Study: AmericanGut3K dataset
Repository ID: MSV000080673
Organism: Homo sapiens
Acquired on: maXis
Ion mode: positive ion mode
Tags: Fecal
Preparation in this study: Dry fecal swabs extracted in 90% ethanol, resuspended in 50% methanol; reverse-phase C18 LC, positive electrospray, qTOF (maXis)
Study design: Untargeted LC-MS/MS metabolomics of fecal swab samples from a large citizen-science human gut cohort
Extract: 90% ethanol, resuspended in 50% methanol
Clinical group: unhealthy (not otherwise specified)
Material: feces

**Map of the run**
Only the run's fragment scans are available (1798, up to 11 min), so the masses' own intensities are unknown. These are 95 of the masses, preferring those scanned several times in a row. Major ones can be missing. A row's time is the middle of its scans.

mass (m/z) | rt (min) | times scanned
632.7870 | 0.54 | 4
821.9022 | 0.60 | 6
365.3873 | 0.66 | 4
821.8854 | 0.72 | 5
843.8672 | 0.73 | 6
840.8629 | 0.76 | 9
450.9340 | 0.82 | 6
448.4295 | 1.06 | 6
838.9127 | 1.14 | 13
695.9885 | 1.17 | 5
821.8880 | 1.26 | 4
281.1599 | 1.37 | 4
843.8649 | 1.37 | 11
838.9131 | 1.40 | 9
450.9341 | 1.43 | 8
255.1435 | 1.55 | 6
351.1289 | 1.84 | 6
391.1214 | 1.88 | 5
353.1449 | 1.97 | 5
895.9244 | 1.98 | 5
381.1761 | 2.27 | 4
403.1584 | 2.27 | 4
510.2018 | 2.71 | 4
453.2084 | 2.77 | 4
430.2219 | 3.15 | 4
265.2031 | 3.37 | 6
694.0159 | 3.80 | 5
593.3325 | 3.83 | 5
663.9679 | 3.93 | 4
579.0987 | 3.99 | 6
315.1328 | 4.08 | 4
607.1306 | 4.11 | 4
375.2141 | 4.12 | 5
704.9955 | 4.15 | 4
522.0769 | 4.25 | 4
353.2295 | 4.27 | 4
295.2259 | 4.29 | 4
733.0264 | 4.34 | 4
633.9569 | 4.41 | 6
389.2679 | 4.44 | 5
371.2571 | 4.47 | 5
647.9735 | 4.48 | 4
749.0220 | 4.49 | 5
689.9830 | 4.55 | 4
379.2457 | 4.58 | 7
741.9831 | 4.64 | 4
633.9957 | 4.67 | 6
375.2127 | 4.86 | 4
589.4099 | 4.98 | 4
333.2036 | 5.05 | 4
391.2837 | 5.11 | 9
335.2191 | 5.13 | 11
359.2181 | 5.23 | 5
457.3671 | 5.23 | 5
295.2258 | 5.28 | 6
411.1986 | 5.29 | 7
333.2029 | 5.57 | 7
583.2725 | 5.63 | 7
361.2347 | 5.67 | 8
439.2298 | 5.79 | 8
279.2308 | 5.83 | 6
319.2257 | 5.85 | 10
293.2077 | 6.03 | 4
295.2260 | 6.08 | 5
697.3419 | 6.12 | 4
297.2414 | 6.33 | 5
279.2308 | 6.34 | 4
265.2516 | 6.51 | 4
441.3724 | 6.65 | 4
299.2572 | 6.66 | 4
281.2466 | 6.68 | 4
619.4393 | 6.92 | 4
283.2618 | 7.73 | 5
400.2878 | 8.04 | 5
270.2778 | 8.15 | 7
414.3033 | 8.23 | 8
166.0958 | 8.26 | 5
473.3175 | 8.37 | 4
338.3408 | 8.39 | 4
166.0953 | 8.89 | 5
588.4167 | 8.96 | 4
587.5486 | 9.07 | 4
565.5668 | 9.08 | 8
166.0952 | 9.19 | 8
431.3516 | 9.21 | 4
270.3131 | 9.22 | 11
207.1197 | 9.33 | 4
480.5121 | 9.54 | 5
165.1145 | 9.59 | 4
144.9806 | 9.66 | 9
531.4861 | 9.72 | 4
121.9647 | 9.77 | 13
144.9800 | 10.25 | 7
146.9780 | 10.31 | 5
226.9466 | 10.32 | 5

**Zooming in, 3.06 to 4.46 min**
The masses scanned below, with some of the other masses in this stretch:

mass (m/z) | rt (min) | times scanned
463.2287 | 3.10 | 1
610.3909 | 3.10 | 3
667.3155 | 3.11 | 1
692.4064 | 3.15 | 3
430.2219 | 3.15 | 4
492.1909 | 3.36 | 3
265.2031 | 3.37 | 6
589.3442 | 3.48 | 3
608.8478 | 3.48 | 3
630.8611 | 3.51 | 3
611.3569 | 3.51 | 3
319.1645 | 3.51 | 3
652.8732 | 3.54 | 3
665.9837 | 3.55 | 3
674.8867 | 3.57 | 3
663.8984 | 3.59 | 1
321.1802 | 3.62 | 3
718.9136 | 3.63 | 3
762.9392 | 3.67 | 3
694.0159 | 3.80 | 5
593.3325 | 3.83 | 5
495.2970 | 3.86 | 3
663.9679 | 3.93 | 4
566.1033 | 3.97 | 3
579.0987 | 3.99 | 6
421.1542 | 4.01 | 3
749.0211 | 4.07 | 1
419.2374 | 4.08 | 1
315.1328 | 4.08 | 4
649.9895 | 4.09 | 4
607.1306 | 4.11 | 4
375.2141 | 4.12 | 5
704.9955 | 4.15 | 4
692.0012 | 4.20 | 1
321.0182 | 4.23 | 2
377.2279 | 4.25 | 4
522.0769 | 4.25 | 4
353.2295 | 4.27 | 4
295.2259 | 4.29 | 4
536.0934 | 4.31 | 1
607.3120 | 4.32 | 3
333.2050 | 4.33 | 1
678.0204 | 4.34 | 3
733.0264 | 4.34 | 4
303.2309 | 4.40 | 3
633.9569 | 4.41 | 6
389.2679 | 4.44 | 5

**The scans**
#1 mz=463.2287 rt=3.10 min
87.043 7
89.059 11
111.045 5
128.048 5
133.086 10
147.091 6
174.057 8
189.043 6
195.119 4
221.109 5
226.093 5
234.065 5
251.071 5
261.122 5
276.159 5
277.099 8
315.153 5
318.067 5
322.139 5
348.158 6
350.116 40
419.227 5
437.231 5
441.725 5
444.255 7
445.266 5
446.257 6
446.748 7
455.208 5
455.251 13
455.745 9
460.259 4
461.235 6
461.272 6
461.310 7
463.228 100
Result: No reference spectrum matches. No formula scored well. Low-mass fragments fit 89.059 C4H9O2+, 87.043 C4H7O2+.

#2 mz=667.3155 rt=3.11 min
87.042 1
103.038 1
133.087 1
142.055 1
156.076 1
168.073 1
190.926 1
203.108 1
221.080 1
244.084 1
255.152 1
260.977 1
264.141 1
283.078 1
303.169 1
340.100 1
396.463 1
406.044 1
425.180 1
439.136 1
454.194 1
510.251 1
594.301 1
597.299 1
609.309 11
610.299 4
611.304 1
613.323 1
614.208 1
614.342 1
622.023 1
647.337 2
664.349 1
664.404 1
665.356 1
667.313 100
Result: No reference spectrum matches. No formula scored well. Low-mass fragments fit 103.038 C4H7O3+, 87.042 C4H7O2+.

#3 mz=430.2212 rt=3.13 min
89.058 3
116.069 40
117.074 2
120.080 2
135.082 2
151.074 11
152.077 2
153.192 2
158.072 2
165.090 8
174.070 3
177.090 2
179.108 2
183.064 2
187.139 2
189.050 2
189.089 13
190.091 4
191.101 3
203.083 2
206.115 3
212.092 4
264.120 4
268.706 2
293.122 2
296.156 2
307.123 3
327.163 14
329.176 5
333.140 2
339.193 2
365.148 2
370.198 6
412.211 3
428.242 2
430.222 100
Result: Composition C24H32NO6+; not identified further.
Ranked candidates for C24H31NO6 [M]+: COc1ccc(CC2c3cc(OC)c(OC)cc3CC[N+]2(C)CCC(=O)[O-])cc1OC: 0.51; something else: 0.49
Peak assignments: 116.069 C5H10NO2+; 120.080 C8H10N+; 135.082 C9H11O+; 151.074 C9H11O2+; 165.090 C10H13O2+; 177.090 C11H13O2+; 183.064 C9H11O4+; 189.089 C12H13O2+; 206.115 C12H16NO2+; 212.092 C10H14NO4+; 264.120 C14H18NO4+ (C10H14O2 lost); 329.176 C20H25O4+ (C4H7NO2 lost); 339.193 C22H27O3+ (C2H5NO3 lost); 370.198 C22H28NO4+ (C2H4O2 lost); 412.211 C24H30NO5+ (H2O lost); 430.222 precursor

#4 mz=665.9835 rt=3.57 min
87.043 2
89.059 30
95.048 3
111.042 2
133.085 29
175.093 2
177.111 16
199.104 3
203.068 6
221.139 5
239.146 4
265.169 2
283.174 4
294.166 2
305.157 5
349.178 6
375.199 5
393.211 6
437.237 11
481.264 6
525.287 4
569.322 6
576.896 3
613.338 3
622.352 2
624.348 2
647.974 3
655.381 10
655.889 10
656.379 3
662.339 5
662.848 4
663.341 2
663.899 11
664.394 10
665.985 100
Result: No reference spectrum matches. No formula scored well. Low-mass fragments fit 89.059 C4H9O2+, 87.043 C4H7O2+.

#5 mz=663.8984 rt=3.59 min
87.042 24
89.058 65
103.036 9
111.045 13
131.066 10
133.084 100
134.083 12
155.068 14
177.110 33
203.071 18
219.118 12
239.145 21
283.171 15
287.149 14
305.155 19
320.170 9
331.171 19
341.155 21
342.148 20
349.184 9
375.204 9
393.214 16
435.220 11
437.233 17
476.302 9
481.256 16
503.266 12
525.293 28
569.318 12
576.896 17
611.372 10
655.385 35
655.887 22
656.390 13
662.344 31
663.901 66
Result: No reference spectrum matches. No formula scored well. Low-mass fragments fit 111.045 C6H7O2+, 89.058 C4H9O2+.

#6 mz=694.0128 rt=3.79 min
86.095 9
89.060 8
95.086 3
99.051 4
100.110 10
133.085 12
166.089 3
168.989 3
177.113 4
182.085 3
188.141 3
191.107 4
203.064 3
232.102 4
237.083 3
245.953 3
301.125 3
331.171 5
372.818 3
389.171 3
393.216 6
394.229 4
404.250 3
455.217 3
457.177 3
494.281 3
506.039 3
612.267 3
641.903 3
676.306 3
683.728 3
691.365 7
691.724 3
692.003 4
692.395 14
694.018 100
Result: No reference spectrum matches. No formula scored well. Low-mass fragments fit 100.110 C6H14N+, 95.086 C7H11+, 89.060 C4H9O2+, 86.095 C5H12N+.

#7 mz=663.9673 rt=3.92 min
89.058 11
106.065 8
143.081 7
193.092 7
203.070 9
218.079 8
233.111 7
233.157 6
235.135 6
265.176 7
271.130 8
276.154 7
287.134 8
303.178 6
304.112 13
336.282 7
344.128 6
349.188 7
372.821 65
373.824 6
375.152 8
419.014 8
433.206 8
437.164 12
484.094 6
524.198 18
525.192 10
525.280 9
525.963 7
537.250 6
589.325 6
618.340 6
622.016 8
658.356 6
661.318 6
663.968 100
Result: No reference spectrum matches. No formula scored well. Low-mass fragments fit 106.065 C7H8N+, 89.058 C4H9O2+.

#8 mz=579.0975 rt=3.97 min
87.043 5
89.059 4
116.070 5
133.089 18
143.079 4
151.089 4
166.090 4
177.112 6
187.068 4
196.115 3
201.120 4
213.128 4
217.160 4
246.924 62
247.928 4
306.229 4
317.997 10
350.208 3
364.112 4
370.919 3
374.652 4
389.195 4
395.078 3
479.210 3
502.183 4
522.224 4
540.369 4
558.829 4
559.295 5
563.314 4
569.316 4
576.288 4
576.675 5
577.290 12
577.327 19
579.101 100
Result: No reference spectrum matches. No formula scored well. Low-mass fragments fit 116.070 C5H10NO2+, 89.059 C4H9O2+, 87.043 C4H7O2+.

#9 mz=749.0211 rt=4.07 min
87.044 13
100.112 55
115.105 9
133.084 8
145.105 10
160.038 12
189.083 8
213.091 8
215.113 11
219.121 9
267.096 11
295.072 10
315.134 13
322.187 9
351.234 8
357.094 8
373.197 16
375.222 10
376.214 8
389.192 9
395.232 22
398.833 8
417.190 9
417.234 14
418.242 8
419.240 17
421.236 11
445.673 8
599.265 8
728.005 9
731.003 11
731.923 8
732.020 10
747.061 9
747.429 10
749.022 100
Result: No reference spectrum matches. No formula scored well. Low-mass fragments fit 100.112 C6H14N+, 87.044 C4H7O2+.

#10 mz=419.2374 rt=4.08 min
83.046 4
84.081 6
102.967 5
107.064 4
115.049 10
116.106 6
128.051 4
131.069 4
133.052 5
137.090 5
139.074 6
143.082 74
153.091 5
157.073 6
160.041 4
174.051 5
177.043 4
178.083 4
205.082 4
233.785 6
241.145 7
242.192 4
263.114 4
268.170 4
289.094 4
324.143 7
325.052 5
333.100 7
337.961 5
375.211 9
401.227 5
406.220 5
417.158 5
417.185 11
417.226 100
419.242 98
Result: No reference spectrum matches. Candidate ion formulas, none certain: C19H35N2O8+ 0.29. Low-mass fragments fit 115.049 C4H7N2O2+, 84.081 C5H10N+.

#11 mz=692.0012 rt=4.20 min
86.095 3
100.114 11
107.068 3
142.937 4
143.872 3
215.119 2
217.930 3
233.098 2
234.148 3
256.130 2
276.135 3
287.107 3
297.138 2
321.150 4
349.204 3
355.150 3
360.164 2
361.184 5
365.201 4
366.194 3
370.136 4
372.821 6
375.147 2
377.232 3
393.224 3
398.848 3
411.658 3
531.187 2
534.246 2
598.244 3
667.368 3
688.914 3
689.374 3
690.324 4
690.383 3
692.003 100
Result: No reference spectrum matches. No formula scored well. Low-mass fragments fit 107.068 C4H11O3+, 86.095 C5H12N+.

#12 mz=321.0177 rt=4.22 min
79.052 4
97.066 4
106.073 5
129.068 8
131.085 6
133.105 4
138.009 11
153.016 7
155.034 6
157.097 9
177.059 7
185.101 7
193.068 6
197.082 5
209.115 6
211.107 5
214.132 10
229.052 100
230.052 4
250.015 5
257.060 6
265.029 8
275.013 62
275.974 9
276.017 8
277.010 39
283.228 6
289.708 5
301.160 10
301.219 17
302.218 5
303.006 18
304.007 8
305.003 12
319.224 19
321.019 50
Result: Tentatively lorazepam, O=C1Nc2ccc(Cl)cc2C(c2ccccc2Cl)=NC1O (C15H10Cl2N2O2, [M+H]+).
Ranked candidates for C15H10Cl2N2O2 [M+H]+: lorazepam, O=C1Nc2ccc(Cl)cc2C(c2ccccc2Cl)=NC1O: 0.75; O=C1Nc2cc(Cl)ccc2C(c2ccccc2Cl)=NC1O: 0.05; something else: 0.20
Peak assignments: 138.009 C7H5ClN+ (C8H6ClNO2 lost); 229.052 C13H10ClN2+ (C2HClO2 lost); 265.029 C13H11Cl2N2+ (C2O2 lost); 275.013 C14H9Cl2N2+ (CH2O2 lost); 303.006 C15H9Cl2N2O+ (H2O lost); 321.019 precursor

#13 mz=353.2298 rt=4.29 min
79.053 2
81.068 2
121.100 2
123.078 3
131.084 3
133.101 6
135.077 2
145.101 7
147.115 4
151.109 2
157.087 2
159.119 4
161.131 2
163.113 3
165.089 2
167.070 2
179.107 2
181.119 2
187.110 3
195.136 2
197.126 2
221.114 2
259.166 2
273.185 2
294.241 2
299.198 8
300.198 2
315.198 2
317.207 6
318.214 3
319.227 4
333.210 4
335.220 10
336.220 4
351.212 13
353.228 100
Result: C20H33O5+; most likely C20H32O5 as [M+H]+. No structure assigned.
Peak assignments: 79.053 C6H7+; 81.068 C6H9+; 121.100 C9H13+; 131.084 C10H11+; 133.101 C10H13+; 145.101 C11H13+; 147.115 C11H15+; 157.087 C8H13O3+ (C12H20O2 lost); 161.131 C12H17+ (C8H16O5 lost); 163.113 C11H15O+ (C9H18O4 lost); 165.089 C10H13O2+ (C10H20O3 lost); 167.070 C9H11O3+ (C11H22O2 lost); 179.107 C11H15O2+ (C9H18O3 lost); 187.110 C13H15O+; 195.136 C12H19O2+ (C8H14O3 lost); 273.185 C18H25O2+; 299.198 C20H27O2+ (3 H2O lost); 317.207 C20H29O3+ (2 H2O lost); 335.220 C20H31O4+ (H2O lost); 353.228 precursor

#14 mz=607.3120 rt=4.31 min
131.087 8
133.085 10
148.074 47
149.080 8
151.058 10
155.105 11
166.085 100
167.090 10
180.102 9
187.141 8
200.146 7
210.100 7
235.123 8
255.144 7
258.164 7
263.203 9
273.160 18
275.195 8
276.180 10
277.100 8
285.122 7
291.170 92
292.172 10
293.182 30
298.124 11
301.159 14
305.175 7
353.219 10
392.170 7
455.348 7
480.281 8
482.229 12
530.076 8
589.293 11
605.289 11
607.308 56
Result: Ion formula probably C33H43N4O7+. A better scan would help confirm this.
Peak assignments: 131.087 C10H11+; 180.102 C10H14NO2+; 235.123 C16H15N2+; 273.160 C16H21N2O2+; 275.195 C13H27N2O4+; 276.180 C13H26NO5+; 291.170 C16H23N2O3+; 298.124 C21H16NO+; 301.159 C22H21O+; 392.170 C20H26NO7+; 480.281 C28H38N3O4+ (C5H5NO3 lost); 607.308 precursor

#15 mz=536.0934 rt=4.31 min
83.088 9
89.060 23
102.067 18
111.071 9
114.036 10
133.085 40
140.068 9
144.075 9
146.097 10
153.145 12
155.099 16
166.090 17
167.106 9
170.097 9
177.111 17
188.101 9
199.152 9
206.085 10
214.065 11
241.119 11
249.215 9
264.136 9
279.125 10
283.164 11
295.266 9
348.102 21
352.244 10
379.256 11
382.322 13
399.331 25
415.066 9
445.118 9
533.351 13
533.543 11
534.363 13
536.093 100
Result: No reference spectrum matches. No formula scored well. Low-mass fragments fit 146.097 C10H12N+, 144.075 C5H10N3O2+, 89.060 C4H9O2+.

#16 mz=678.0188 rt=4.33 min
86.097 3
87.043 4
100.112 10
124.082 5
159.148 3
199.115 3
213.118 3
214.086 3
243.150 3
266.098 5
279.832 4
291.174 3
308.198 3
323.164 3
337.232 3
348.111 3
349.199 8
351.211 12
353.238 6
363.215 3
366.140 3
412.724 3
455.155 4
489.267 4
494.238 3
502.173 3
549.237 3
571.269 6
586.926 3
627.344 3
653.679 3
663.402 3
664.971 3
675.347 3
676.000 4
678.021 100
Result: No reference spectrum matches. No formula scored well. Low-mass fragments fit 100.112 C6H14N+, 87.043 C4H7O2+, 86.097 C5H12N+.

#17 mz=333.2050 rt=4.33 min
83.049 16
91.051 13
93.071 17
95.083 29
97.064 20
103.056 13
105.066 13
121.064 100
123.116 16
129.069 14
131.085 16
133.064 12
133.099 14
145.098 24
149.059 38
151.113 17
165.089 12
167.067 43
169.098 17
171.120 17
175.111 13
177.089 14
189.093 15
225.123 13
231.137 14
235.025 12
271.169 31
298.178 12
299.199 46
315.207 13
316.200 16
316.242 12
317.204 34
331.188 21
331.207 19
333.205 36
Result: Composition C20H29O4+; not identified further.
Peak assignments: 83.049 C5H7O+; 93.071 C7H9+; 97.064 C6H9O+; 103.056 C8H7+; 121.064 C8H9O+; 123.116 C9H15+; 129.069 C10H9+; 131.085 C10H11+; 133.064 C9H9O+; 149.059 C9H9O2+ (C11H20O2 lost); 151.113 C10H15O+ (C10H14O3 lost); 165.089 C10H13O2+ (C10H16O2 lost); 175.111 C12H15O+ (C8H14O3 lost); 177.089 C11H13O2+ (C9H16O2 lost); 231.137 C15H19O2+ (C5H10O2 lost); 271.169 C18H23O2+ (C2H6O2 lost); 333.205 precursor

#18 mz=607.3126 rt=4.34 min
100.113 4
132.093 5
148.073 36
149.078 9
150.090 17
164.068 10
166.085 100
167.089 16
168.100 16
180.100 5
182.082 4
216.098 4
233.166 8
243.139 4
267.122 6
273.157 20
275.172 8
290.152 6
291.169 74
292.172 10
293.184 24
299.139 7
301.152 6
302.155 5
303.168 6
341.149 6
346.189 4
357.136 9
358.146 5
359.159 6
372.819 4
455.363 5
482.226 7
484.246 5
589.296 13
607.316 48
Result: Ion formula probably C33H43N4O7+. Likely class: Tetrapyrroles and derivatives.
Peak assignments: 100.113 C6H14N+; 166.085 C9H12NO2+; 182.082 C9H12NO3+; 216.098 C8H14N3O4+; 233.166 C14H21N2O+; 243.139 C16H19O2+; 299.139 C17H19N2O3+; 302.155 C21H20NO+; 341.149 C19H21N2O4+; 346.189 C22H24N3O+; 482.226 C26H32N3O6+ (C7H11NO lost); 589.296 C33H41N4O6+ (H2O lost); 607.316 precursor

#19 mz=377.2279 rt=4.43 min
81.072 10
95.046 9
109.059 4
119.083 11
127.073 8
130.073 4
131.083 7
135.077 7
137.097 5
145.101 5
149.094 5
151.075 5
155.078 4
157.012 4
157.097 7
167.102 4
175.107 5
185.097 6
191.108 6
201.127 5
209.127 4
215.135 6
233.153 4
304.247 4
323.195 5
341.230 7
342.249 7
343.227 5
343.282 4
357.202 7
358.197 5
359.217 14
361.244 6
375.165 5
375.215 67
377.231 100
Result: Ion formula probably C22H33O5+. A better scan would help confirm this.

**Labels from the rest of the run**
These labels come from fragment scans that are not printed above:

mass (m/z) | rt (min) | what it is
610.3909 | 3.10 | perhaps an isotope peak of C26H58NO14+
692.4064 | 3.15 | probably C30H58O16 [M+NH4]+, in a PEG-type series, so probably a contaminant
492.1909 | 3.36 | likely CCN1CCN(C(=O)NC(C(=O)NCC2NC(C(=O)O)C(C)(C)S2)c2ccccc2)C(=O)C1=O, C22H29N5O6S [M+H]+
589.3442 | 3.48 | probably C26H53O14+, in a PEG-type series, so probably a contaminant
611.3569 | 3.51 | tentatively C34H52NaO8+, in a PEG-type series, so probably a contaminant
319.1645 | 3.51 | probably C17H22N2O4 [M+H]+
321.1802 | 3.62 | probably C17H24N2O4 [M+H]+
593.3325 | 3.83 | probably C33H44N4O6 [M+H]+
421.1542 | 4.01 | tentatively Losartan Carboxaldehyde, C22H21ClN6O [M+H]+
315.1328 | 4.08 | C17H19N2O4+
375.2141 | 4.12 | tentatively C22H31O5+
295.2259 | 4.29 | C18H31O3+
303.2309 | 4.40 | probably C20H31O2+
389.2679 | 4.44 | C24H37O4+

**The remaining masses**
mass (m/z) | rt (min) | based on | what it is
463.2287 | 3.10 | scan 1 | unassigned
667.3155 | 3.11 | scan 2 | unassigned
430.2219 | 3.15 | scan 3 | C24H32NO6+
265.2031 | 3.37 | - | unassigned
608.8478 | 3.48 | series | probably a PEG-type polymer or detergent, one of a series with steps of C2H4O
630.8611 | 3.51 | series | probably a PEG-type polymer or detergent, one of a series with steps of C2H4O
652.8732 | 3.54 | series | probably a PEG-type polymer or detergent, one of a series with steps of C2H4O
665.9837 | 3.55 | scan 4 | unassigned
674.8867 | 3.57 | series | probably a PEG-type polymer or detergent, one of a series with steps of C2H4O
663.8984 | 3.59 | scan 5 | unassigned
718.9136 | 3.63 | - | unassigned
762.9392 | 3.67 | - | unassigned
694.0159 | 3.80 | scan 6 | unassigned
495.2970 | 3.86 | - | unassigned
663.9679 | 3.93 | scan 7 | unassigned
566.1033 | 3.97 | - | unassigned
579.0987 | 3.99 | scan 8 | unassigned
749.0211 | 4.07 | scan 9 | unassigned
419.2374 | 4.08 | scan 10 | unassigned
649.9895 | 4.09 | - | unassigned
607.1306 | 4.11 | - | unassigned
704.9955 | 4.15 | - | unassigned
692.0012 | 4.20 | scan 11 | unassigned
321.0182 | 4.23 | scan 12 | tentatively lorazepam, C15H10Cl2N2O2 [M+H]+
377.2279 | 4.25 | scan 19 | tentatively C22H33O5+
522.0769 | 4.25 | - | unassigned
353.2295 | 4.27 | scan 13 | probably C20H32O5 [M+H]+
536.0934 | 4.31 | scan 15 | unassigned
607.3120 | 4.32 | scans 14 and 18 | tentatively C33H43N4O7+
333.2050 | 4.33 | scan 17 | C20H29O4+
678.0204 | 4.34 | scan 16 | unassigned
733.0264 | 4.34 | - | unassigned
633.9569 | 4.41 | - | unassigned